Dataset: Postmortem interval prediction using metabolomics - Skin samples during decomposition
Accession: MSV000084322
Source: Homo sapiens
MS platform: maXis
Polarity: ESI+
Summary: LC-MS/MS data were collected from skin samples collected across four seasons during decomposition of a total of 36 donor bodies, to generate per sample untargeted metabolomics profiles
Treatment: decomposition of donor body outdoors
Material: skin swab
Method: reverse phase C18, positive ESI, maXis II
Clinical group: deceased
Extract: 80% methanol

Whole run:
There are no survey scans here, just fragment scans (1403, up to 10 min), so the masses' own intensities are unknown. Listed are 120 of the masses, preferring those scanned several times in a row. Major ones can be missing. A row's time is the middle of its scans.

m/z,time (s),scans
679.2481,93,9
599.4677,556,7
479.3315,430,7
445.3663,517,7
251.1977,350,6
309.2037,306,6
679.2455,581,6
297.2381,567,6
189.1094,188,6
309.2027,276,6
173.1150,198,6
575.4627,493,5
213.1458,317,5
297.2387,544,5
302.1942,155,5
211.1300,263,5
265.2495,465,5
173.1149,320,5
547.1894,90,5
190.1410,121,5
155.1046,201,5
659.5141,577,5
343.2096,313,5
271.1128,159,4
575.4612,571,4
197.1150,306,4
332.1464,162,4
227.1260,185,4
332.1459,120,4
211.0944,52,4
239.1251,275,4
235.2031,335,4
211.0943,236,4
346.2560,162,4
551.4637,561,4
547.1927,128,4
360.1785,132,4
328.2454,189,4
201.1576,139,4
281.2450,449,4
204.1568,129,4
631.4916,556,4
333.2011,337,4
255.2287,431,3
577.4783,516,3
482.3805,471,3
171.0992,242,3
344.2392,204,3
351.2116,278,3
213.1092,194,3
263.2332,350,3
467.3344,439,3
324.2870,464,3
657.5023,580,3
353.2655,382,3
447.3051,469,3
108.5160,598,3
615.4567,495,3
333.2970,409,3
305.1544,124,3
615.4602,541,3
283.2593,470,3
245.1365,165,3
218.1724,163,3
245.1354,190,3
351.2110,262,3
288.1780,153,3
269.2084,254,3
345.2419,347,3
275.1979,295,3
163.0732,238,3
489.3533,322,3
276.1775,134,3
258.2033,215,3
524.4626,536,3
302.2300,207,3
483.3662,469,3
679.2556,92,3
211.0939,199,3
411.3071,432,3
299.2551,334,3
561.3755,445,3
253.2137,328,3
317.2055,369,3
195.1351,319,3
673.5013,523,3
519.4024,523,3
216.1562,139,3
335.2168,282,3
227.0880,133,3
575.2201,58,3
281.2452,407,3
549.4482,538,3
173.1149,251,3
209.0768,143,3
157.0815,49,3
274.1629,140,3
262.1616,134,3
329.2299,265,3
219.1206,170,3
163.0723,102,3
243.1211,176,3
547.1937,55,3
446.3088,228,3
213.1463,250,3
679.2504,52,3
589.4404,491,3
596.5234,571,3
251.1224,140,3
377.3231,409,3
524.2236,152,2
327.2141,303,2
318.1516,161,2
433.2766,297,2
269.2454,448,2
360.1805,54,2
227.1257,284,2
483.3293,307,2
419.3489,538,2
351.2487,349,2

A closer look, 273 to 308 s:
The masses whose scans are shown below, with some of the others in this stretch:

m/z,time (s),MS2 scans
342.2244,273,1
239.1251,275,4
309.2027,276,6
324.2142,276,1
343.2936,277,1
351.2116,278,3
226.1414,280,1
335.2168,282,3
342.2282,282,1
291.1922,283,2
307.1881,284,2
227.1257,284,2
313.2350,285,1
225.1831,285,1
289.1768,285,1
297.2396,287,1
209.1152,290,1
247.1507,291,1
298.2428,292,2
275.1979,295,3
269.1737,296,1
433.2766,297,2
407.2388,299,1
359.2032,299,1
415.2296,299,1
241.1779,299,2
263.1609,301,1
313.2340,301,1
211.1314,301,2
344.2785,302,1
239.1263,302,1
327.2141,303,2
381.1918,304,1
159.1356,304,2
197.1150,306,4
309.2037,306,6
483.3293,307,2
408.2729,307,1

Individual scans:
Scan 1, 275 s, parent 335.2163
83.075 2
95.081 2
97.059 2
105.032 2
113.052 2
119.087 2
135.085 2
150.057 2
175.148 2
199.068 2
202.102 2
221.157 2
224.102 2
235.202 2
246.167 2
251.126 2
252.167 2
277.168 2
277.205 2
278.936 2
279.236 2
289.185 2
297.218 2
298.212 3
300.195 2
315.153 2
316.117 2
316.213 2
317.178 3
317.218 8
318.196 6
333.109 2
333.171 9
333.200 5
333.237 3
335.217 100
Best ion formula, uncertain: C18H32NaO4+. This ion alone may not settle the call.

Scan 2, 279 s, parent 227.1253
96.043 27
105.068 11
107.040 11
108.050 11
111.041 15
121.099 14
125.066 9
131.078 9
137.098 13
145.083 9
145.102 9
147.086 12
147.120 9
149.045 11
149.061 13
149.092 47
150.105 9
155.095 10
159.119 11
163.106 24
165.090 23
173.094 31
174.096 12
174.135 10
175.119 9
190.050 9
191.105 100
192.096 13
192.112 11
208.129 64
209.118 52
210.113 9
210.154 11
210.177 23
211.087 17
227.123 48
Mass differences fit 2 H2O to 191.105, 3 H2O to 173.094. Best ion formula, uncertain: C12H19O4+. This scan alone may not settle the call.

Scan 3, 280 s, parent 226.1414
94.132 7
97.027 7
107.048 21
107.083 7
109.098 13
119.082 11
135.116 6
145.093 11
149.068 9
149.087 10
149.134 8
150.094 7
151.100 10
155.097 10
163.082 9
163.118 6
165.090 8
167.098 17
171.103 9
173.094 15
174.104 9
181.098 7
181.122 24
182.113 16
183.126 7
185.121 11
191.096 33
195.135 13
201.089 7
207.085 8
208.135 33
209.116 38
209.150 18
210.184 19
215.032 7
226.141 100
Mass differences fit NH3 to 209.116, CH3NO to 181.122. Best ion formula, uncertain: C12H20NO3+. This scan alone may not settle the call.

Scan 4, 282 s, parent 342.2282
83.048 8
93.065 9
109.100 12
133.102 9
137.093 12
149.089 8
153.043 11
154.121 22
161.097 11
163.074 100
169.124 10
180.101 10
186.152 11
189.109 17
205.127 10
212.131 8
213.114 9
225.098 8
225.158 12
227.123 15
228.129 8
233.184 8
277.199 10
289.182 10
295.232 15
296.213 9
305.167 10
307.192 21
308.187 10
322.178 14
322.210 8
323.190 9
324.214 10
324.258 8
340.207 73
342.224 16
Mass differences fit H2O + NH3 to 307.192. Best ion formula, uncertain: C18H32NO5+. This scan alone may not settle the call. Estimated probability 0.74.
Structure candidates for C18H28O5 [M+NH4]+, most likely first:
- CC(C)OCC(C)OCCOCC(C)OC(=O)c1ccccc1 (12%)
- something else (88%)

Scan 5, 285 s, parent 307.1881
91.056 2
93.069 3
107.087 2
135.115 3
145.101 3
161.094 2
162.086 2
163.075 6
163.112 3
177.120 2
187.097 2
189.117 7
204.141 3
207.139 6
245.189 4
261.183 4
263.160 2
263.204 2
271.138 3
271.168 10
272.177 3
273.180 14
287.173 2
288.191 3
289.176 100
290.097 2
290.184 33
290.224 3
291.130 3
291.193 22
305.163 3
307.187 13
Mass differences fit H2O to 289.176. Best ion formula, uncertain: C18H27O4+. This scan alone may not settle the call.

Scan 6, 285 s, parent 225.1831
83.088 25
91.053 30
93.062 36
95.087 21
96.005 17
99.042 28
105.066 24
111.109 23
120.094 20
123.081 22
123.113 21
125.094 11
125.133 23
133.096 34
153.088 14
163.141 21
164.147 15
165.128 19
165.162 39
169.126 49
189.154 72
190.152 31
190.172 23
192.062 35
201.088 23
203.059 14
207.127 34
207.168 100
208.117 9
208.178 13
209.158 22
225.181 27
Mass differences fit C2H4O2 to 165.162. Best ion formula, uncertain: C14H25O2+. This scan alone may not settle the call. Much of the strong signal is not assigned to this ion.

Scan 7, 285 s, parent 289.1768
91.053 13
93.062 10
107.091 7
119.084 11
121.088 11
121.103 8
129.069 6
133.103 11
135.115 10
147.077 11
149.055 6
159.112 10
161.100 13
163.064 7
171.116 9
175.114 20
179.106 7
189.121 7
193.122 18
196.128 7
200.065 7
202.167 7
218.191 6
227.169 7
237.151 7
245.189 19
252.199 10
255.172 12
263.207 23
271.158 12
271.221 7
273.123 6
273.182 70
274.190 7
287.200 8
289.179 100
Mass differences fit CO2 to 245.189. Small ions: 121.103 C9H13+.

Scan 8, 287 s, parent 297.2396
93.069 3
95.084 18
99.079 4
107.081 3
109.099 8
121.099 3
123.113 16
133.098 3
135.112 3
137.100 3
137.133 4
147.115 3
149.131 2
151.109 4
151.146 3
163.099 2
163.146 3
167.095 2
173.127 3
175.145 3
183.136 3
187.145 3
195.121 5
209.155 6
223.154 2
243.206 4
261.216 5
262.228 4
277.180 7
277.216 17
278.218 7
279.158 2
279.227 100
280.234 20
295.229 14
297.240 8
The ion is C18H33O3+. This scan alone may not settle the call.

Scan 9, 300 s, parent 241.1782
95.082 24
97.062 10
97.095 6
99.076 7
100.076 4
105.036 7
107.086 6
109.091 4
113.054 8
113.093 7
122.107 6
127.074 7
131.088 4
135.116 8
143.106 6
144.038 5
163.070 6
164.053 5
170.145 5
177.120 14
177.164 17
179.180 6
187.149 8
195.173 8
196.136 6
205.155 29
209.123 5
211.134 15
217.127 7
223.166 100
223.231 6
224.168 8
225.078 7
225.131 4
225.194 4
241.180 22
Mass differences fit CH2O2 + H2O to 177.164. Best ion formula, uncertain: C14H25O3+.

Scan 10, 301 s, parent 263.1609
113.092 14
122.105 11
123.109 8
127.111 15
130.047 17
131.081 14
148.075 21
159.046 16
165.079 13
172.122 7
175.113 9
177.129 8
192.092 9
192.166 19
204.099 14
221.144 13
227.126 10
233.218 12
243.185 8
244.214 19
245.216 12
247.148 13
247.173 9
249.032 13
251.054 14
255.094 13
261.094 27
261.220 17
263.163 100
Best ion formula, uncertain: C14H24NaO3+. This ion alone may not settle the call.

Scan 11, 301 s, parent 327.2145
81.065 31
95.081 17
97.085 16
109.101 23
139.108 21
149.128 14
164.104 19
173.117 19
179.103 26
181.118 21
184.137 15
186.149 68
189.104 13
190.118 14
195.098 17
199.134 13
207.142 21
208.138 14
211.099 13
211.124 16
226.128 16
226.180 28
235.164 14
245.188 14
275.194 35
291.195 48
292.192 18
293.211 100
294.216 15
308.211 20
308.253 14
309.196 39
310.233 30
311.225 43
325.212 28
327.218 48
Mass differences fit 2 H2O to 291.195. The ion is C18H31O5+. This scan alone may not settle the call. Much of the strong signal is not assigned to this ion.

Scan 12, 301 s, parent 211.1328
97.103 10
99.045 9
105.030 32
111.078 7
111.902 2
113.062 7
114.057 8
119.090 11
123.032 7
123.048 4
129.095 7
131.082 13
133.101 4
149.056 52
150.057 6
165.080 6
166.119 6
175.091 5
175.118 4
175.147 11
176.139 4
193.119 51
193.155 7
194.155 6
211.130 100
Small ions: 97.103 C7H13+.

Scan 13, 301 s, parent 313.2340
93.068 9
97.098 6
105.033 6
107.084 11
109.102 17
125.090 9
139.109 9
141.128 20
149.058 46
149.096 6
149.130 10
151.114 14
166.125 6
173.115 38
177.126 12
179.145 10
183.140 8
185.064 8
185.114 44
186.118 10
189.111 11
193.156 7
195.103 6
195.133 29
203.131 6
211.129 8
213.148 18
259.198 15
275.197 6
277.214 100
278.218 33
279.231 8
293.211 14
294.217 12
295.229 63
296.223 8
Mass differences fit 2 H2O to 277.214. The ion is C18H33O4+. This scan alone may not settle the call. Estimated probability 0.92.

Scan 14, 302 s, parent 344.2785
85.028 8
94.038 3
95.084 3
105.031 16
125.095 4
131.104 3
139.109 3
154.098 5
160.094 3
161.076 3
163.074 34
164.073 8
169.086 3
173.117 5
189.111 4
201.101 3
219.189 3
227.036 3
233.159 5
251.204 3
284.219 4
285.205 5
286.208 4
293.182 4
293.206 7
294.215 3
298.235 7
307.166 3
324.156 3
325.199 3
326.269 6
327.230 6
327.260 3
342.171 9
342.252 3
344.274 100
Mass differences fit H2O to 326.269, C3H9N to 285.205.

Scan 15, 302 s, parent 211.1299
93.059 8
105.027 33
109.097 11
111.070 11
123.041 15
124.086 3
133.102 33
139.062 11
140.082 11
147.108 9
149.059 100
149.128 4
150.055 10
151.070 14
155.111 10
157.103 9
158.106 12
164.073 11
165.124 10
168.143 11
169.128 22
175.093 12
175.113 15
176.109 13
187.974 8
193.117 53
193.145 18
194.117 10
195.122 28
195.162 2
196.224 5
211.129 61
Mass differences fit CH2O2 to 165.124.

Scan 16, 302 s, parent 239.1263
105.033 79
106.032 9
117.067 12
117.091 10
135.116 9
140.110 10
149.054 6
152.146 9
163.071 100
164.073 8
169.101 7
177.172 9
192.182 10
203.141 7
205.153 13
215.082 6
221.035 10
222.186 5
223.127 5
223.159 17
The ion is C13H19O4+. This scan alone may not settle the call. Much of the strong signal is not assigned to this ion.

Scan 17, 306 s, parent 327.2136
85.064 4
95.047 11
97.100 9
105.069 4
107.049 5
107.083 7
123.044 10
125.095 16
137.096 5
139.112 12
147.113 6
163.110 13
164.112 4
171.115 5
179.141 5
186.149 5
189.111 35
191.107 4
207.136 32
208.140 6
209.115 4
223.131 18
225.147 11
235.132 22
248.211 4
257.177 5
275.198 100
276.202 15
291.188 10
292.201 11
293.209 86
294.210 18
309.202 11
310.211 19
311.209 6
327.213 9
Mass differences fit H2O to 309.202. Likely formula C18H30O5 ([M+H]+, ion C18H31O5+).

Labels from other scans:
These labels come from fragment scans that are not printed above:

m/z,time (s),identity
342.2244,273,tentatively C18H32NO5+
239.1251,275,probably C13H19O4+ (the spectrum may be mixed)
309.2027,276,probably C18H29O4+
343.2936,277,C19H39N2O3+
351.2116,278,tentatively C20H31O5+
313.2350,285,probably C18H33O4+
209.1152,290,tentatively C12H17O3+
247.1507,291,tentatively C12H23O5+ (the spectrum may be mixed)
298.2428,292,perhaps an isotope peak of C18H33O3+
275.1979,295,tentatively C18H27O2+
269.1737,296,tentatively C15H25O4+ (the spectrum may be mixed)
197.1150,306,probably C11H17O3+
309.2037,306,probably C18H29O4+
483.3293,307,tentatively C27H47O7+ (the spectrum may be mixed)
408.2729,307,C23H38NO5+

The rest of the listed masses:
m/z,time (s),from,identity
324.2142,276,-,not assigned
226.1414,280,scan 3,tentatively C12H20NO3+
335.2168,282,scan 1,tentatively C18H32NaO4+
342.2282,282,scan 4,tentatively C18H32NO5+
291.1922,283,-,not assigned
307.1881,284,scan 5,tentatively C18H27O4+
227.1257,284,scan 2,tentatively C12H19O4+
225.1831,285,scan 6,tentatively C14H25O2+ (the spectrum may be mixed)
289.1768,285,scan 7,not assigned
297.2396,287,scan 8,probably C18H33O3+
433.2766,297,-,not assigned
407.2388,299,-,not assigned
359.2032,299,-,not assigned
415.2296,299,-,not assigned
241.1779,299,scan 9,tentatively C14H25O3+
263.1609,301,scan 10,tentatively C14H24NaO3+
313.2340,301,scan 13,probably C18H33O4+
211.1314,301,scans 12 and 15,not assigned
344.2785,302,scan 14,not assigned
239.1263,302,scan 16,probably C13H19O4+ (the spectrum may be mixed)
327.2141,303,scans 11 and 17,probably C18H30O5 [M+H]+
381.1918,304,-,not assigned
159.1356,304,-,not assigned